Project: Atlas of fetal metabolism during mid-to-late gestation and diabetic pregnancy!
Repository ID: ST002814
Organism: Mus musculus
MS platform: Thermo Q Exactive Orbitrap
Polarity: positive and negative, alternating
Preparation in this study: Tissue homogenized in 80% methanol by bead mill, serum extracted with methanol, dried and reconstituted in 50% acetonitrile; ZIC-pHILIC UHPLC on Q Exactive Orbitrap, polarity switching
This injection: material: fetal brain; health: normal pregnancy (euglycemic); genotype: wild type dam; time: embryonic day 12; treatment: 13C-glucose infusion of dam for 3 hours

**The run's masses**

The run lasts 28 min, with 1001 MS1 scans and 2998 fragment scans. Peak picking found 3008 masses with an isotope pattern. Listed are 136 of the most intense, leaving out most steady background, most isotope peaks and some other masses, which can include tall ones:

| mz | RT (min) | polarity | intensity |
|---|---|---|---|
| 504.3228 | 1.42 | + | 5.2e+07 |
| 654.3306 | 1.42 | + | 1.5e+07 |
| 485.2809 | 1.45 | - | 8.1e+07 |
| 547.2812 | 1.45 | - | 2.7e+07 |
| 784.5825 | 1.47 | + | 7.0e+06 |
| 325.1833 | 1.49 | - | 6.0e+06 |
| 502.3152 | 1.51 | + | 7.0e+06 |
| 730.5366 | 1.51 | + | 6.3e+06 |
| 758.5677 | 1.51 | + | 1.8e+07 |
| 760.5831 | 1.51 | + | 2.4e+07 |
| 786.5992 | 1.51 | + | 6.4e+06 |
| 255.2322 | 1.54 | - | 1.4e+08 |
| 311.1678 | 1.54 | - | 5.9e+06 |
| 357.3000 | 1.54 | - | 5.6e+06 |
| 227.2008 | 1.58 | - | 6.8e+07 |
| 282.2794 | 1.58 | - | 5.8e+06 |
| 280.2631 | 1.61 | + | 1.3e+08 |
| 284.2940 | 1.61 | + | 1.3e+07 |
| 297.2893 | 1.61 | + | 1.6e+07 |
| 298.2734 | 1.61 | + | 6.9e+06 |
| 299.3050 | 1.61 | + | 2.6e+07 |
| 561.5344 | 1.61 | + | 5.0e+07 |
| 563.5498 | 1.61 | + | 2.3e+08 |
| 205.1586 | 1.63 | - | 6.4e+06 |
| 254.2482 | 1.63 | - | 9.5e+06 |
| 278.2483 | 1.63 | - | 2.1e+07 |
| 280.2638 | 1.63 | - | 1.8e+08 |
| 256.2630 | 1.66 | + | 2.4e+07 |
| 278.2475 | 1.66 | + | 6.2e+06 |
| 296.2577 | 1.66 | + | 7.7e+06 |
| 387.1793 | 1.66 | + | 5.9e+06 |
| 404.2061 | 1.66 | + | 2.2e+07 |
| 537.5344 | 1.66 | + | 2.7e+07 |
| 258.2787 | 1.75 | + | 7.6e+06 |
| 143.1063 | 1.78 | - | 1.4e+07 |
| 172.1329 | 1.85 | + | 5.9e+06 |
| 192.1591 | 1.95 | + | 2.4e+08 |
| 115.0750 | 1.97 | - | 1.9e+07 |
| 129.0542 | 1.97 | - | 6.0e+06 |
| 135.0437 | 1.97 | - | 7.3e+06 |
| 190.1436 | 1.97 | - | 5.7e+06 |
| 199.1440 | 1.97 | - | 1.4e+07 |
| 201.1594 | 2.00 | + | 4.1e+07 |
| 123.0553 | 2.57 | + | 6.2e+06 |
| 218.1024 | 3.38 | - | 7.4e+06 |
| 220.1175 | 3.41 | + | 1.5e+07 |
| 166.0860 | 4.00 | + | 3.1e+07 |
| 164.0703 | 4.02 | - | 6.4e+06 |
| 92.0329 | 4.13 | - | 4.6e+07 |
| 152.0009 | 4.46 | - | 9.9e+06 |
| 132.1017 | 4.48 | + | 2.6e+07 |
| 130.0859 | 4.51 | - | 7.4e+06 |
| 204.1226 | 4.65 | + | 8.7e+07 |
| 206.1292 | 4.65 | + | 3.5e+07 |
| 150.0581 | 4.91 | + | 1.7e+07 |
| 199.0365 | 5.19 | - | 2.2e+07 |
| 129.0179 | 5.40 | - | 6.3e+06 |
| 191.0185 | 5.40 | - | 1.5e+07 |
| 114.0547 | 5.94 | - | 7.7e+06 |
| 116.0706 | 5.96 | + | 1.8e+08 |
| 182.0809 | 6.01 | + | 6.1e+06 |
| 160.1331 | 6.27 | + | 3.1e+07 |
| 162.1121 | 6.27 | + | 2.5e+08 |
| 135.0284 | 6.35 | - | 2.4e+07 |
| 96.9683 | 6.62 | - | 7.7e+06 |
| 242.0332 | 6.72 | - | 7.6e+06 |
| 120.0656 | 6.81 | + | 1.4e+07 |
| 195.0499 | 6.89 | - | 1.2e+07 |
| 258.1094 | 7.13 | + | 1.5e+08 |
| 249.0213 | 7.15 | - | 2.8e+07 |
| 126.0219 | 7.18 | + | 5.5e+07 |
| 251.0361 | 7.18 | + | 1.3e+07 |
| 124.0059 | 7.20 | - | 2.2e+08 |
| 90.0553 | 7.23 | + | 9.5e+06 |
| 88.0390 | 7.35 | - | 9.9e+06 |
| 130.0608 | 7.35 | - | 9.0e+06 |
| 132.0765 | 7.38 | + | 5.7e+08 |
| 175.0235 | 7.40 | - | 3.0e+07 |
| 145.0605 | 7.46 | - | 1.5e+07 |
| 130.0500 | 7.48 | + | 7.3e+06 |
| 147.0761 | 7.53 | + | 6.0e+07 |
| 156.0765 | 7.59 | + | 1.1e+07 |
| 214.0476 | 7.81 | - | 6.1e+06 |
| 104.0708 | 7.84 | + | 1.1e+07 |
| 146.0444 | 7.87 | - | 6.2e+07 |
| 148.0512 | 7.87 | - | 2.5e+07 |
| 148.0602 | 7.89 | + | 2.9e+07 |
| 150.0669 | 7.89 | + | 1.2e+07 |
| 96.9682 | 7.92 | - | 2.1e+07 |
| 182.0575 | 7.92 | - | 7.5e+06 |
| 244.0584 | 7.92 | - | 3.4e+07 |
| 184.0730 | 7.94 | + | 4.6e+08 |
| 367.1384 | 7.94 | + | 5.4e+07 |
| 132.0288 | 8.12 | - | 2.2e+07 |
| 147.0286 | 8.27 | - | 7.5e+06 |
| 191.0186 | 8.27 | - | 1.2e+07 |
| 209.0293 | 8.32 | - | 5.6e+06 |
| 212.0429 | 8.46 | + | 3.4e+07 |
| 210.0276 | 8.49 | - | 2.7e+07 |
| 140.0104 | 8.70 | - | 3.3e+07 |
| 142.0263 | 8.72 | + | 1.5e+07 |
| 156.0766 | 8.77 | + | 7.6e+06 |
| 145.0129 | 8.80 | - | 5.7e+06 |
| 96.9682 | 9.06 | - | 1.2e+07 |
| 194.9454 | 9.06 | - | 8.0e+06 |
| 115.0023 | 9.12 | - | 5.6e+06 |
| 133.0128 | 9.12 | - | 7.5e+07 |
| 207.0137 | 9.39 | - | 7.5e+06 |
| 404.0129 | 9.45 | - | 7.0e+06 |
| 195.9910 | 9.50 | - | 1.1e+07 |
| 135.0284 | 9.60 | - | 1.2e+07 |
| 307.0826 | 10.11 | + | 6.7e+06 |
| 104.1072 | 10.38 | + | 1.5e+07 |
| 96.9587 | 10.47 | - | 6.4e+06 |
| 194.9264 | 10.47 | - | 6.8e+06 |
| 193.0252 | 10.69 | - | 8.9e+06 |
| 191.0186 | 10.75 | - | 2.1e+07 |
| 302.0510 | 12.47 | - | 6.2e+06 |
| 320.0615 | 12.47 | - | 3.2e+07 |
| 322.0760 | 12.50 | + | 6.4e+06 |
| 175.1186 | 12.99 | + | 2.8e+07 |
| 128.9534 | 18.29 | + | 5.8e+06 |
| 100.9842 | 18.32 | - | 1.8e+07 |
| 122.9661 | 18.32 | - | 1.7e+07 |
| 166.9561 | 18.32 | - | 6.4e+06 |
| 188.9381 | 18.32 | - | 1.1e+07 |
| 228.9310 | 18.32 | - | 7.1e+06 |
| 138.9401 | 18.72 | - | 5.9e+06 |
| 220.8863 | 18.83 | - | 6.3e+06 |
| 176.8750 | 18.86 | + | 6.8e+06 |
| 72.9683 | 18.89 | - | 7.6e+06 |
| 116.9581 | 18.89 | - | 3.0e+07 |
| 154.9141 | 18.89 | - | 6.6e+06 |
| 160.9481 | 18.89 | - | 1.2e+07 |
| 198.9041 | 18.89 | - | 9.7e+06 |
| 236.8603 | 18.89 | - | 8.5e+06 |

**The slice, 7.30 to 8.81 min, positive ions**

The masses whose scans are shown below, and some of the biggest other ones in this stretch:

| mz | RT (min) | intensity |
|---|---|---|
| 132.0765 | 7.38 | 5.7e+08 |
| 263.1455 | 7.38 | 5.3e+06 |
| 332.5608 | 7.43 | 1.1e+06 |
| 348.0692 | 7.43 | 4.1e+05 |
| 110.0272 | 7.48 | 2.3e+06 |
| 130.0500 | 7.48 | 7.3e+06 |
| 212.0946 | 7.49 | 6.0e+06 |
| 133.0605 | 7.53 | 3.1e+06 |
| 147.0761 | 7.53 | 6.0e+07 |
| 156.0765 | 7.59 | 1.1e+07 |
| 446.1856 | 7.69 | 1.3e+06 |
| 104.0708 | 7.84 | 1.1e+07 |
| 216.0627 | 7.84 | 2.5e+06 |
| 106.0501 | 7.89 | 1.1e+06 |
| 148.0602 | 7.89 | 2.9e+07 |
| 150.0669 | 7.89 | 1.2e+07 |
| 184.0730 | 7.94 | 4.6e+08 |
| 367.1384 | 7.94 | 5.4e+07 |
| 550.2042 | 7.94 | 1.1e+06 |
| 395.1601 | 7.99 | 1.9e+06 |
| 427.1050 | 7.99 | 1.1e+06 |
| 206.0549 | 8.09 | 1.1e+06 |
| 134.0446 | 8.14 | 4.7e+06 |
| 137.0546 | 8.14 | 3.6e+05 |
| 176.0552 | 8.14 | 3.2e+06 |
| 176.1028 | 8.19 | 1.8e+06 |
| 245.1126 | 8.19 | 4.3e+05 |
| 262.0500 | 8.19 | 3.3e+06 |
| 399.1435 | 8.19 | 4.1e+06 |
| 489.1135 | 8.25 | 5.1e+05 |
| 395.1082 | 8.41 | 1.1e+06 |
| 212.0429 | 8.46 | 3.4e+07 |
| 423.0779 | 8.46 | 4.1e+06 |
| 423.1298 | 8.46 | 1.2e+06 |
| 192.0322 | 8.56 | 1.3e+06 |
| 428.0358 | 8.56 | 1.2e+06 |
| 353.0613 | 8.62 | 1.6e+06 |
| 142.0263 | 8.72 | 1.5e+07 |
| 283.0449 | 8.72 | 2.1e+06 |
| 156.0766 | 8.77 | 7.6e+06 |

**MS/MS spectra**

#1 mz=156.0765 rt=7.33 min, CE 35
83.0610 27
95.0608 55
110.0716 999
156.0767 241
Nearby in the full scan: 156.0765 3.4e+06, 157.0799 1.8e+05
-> C6H9N3O2, seen as [M+H]+; assigned to histidine, NC(Cc1c[nH]cn1)C(=O)O.
Ranked candidates for C6H9N3O2 [M+H]+: histidine, NC(Cc1c[nH]cn1)C(=O)O (0.91); something else (0.09)
Fragment ions: 95.0608 C5H7N2+ (loss of CH3NO2); 110.0716 C5H8N3+ histidine immonium; 156.0767 precursor

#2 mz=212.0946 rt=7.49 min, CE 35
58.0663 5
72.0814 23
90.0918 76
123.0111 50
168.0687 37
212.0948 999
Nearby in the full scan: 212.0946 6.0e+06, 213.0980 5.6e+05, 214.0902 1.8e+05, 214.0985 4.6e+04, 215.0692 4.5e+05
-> Ion formula C7H18NO4S+; adduct and structure open.
Fragment ions: 72.0814 C4H10N+; 90.0918 C4H12NO+; 123.0111 C3H7O3S+ (loss of C4H11NO); 168.0687 C5H14NO3S+ (loss of C2H4O); 212.0948 precursor

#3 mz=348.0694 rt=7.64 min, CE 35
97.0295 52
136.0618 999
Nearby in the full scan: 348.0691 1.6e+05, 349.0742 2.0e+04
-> C10H14N5O7P, seen as [M+H]+; assigned to adenosine 5'-monophosphate, Nc1ncnc2c1ncn2C1OC(COP(=O)(O)O)C(O)C1O. Likely class: Purine nucleotides.
Ranked candidates for C10H14N5O7P [M+H]+: adenosine 5'-monophosphate, Nc1ncnc2c1ncn2C1OC(COP(=O)(O)O)C(O)C1O (0.90); something else (0.10)
Fragment ions: 97.0295 C5H5O2+; 136.0618 C5H6N5+ protonated adenine

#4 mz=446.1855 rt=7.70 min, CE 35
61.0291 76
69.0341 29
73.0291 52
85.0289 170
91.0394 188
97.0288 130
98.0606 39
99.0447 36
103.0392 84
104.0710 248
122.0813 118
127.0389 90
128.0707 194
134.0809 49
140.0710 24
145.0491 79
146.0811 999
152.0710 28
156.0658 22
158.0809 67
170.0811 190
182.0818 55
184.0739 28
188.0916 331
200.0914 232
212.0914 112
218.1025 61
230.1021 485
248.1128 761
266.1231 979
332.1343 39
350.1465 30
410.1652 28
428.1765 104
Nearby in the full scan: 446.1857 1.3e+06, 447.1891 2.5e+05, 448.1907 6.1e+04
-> Ion formula C16H32NO13+; adduct and structure open. Likely class: Organooxygen compounds.
Fragment ions: 61.0291 C2H5O2+; 73.0291 C3H5O2+; 85.0289 C4H5O2+; 91.0394 C3H7O3+; 97.0288 C5H5O2+; 103.0392 C4H7O3+; 104.0710 C4H10NO2+; 122.0813 C4H12NO3+; 127.0389 C6H7O3+; 128.0707 C6H10NO2+; 134.0809 C5H12NO3+; 145.0491 C6H9O4+; 146.0811 C6H12NO3+; 158.0809 C7H12NO3+; 170.0811 C8H12NO3+; 182.0818 C9H12NO3+; 188.0916 C8H14NO4+; 200.0914 C9H14NO4+; 212.0914 C10H14NO4+; 218.1025 C9H16NO5+; 230.1021 C10H16NO5+; 248.1128 C10H18NO6+; 266.1231 C10H20NO7+; 428.1765 C16H30NO12+ (loss of H2O)

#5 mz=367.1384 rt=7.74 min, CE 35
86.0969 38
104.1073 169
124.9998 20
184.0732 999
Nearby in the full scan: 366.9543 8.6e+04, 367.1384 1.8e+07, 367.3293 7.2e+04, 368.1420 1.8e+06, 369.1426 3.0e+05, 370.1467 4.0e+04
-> Ion formula C10H29N2O8P2+; adduct and structure open. This ion alone may not settle the call.
Fragment ions: 104.1073 C5H14NO+; 184.0732 C5H15NO4P+

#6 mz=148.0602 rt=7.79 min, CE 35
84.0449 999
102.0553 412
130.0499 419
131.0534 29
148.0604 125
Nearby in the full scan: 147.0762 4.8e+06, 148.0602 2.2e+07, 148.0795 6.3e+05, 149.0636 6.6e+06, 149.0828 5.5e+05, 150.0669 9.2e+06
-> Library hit: glutamic acid; C5H9NO4; [M+H]+; NC(CCC(=O)O)C(=O)O.
Fragment ions: 84.0449 C4H6NO+ (loss of CH2O2 + H2O); 102.0553 C4H8NO2+ (loss of CH2O2); 130.0499 C5H8NO3+ (loss of H2O); 148.0604 precursor

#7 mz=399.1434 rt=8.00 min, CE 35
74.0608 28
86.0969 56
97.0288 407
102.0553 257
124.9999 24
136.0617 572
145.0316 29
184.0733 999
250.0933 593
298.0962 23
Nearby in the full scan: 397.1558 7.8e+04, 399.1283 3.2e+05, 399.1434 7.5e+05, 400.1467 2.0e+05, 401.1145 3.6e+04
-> Level 4: C15H22N6O5S | [M+H]+.
Fragment ions: 86.0969 C5H12N+; 97.0288 C5H5O2+; 102.0553 C4H8NO2+; 136.0617 C5H6N5+; 250.0933 C10H12N5O3+

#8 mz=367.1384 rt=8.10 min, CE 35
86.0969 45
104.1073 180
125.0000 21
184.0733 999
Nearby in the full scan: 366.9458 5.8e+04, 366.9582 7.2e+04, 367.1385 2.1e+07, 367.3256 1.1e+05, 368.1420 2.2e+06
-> Ion formula C10H29N2O8P2+; adduct and structure open. This ion alone may not settle the call.
Fragment ions: 86.0969 C5H12N+; 104.1073 C5H14NO+; 184.0733 C5H15NO4P+

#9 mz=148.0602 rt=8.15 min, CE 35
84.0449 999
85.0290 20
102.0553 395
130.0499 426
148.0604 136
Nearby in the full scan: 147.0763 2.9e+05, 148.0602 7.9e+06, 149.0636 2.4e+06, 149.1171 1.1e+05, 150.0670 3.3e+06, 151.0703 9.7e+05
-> glutamic acid, C5H9NO4, [M+H]+, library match (level 2). SMILES NC(CCC(=O)O)C(=O)O.
Fragment ions: 84.0449 C4H6NO+ (loss of CH2O2 + H2O); 85.0290 C4H5O2+ (loss of CH5NO2); 102.0553 C4H8NO2+ (loss of CH2O2); 130.0499 C5H8NO3+ (loss of H2O); 148.0604 precursor

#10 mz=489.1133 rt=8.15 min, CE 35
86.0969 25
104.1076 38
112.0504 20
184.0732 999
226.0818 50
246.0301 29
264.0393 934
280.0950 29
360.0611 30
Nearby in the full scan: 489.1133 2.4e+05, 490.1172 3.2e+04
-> C14H26N4O11P2, seen as [M+H]+. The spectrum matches Citicoline, C[N+](C)(C)CCOP(=O)([O-])OP(=O)(O)OCC1OC(n2ccc(N)nc2=O)C(O)C1O (MSI level 2).
Fragment ions: 86.0969 C5H12N+; 104.1076 C5H14NO+ choline; 112.0504 C4H6N3O+ (piece *n1ccc(N)nc1=O); 184.0732 C5H15NO4P+ phosphocholine head group; 226.0818 C9H12N3O4+ (piece *CC1OC(n2ccc(N)nc2=O)C(O)C1O); 280.0950 C10H19NO6P+

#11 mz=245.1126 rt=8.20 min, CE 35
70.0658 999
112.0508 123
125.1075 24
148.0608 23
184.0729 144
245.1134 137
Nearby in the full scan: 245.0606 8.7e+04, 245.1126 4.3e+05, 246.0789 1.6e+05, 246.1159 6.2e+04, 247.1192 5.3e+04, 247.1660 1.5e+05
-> Tentatively Prolylglutamic acid, O=C(O)CCC(NC(=O)C1CCCN1)C(=O)O or a related isomer (C10H16N2O5, [M+H]+). Likely class: Carboxylic acids and derivatives.
Fragment ions: 70.0658 C4H8N+; 245.1134 precursor

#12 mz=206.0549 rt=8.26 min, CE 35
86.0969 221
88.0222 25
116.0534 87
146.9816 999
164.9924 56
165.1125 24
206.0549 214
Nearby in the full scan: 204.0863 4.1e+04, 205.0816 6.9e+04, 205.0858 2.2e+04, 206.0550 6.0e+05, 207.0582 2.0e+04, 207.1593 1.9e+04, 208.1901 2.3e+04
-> [M+Na]+ of C5H14NO4P, probably Phosphocholine, C[N+](C)(C)CCOP(=O)([O-])O.
Ranked candidates for C5H14NO4P [M+Na]+: Phosphocholine, C[N+](C)(C)CCOP(=O)([O-])O (0.82); something else (0.18)
Fragment ions: 86.0969 C5H12N+; 146.9816 C2H5NaO4P+ (loss of C3H9N); 206.0549 precursor

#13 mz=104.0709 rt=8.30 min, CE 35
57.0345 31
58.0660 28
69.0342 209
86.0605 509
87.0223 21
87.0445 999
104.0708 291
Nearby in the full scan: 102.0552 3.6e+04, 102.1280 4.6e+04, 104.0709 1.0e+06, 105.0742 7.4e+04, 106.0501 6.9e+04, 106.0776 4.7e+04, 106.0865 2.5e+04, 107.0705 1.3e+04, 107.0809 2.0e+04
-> [M+H]+ of C4H9NO2, probably gamma-Aminobutyric acid, NCCCC(=O)O.
Ranked candidates for C4H9NO2 [M+H]+: gamma-Aminobutyric acid, NCCCC(=O)O (0.75); something else (0.25)
Fragment ions: 69.0342 C4H5O+ (loss of H2O + NH3); 86.0605 C4H8NO+ (loss of H2O); 87.0445 C4H7O2+ (loss of NH3); 104.0708 precursor

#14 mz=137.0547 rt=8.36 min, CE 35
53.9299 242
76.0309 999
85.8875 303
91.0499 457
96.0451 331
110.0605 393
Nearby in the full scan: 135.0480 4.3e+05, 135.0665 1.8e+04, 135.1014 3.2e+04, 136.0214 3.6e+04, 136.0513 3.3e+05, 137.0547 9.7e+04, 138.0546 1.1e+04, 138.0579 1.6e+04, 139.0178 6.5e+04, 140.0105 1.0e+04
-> Mass differences fit CH2O2 to 91.0499.

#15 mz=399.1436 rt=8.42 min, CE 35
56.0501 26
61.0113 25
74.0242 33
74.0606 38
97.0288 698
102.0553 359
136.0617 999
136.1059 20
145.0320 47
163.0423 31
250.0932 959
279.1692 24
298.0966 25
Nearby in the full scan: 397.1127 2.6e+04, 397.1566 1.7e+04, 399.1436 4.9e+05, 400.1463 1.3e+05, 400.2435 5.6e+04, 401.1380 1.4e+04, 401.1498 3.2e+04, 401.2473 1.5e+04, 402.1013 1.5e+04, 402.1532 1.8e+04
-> S-adenosyl-L-methionine, C15H22N6O5S, [M+H]+, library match (level 2). SMILES C[S+](CCC(N)C(=O)[O-])CC1OC(n2cnc3c(N)ncnc32)C(O)C1O.
Fragment ions: 56.0501 C3H6N+; 61.0113 C2H5S+; 74.0606 C3H8NO+; 97.0288 C5H5O2+; 102.0553 C4H8NO2+; 136.0617 C5H6N5+ protonated adenine; 250.0932 C10H12N5O3+ (piece *CC1OC(n2cnc3c(N)ncnc32)C(O)C1O)

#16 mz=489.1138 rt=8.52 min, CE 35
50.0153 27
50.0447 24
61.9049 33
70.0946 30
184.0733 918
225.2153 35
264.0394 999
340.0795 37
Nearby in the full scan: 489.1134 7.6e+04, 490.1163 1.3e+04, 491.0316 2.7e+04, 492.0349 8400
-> Ion formula C14H27N4O11P2+; adduct and structure open.
Fragment ions: 184.0733 C5H15NO4P+

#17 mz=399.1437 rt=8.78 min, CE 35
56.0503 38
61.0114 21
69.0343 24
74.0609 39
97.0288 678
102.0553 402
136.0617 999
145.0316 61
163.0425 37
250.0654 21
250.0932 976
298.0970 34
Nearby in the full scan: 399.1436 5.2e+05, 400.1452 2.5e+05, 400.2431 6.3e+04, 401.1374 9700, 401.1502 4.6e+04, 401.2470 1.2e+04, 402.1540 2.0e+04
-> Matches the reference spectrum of S-adenosyl-L-methionine. Formula C15H22N6O5S, ion [M+H]+, structure C(CC(N)C(=O)[O-])[S+](C)CC1OC(n2cnc3c(N)ncnc32)C(O)C1O.
Fragment ions: 56.0503 C3H6N+; 61.0114 C2H5S+; 69.0343 C4H5O+; 74.0609 C3H8NO+; 97.0288 C5H5O2+; 102.0553 C4H8NO2+; 136.0617 C5H6N5+ protonated adenine; 145.0316 C6H9O2S+; 163.0425 C6H11O3S+; 250.0932 C10H12N5O3+ (piece *CC1OC(n2cnc3c(N)ncnc32)C(O)C1O); 298.0970 C11H16N5O3S+

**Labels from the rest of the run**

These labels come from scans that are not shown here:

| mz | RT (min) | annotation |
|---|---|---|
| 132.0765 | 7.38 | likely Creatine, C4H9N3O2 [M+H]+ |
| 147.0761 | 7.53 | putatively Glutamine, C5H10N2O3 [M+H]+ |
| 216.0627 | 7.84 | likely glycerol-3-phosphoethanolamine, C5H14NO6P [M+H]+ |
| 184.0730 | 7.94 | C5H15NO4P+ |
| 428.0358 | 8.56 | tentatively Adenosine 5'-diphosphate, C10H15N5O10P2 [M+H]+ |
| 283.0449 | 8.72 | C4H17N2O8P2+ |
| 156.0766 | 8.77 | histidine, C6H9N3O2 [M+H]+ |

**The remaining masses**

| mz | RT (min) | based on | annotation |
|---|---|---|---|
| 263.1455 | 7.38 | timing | probably [2M+H]+ of the molecule that gives 132.0765 (likely Creatine) |
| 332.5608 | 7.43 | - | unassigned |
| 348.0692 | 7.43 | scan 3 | adenosine 5'-monophosphate, C10H14N5O7P [M+H]+ |
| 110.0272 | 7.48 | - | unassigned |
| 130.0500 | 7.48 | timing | probably [M+H-NH3]+ of the molecule that gives 147.0761 (putatively Glutamine) |
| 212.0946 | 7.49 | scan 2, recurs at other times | C7H18NO4S+ (perhaps background, or a peak's tail) |
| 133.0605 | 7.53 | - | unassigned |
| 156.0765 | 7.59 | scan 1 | histidine, C6H9N3O2 [M+H]+ |
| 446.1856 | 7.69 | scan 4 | C16H32NO13+ |
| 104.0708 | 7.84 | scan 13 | likely gamma-Aminobutyric acid, C4H9NO2 [M+H]+ |
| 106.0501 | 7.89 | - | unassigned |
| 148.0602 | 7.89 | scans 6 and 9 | putatively glutamic acid, C5H9NO4 [M+H]+ |
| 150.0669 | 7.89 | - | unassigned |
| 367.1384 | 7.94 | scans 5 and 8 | probably C10H29N2O8P2+ |
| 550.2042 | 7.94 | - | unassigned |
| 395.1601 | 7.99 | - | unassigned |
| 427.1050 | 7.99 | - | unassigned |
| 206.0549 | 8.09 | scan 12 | likely Phosphocholine, C5H14NO4P [M+Na]+ |
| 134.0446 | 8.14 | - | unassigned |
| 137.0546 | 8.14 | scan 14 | unassigned |
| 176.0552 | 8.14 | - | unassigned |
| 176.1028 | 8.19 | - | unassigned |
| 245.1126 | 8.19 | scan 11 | tentatively Prolylglutamic acid or an isomer, C10H16N2O5 [M+H]+ |
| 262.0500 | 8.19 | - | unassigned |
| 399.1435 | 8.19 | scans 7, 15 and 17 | putatively S-adenosyl-L-methionine, C15H22N6O5S [M+H]+ |
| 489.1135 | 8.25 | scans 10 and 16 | putatively Citicoline, C14H26N4O11P2 [M+H]+ |
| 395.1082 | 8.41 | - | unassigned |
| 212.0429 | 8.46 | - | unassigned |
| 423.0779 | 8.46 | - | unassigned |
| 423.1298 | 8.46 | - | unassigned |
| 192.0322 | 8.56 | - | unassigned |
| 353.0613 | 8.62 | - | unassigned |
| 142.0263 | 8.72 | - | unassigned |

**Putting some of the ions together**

- At 7.38 min, 2 masses probably come from one molecule, likely Creatine (C4H9N3O2): 132.0765 [M+H]+ and 263.1455 [2M+H]+.
- At 7.53 min, 2 masses probably come from one molecule, putatively Glutamine (C5H10N2O3): 147.0761 [M+H]+ and 130.0500 [M+H-NH3]+.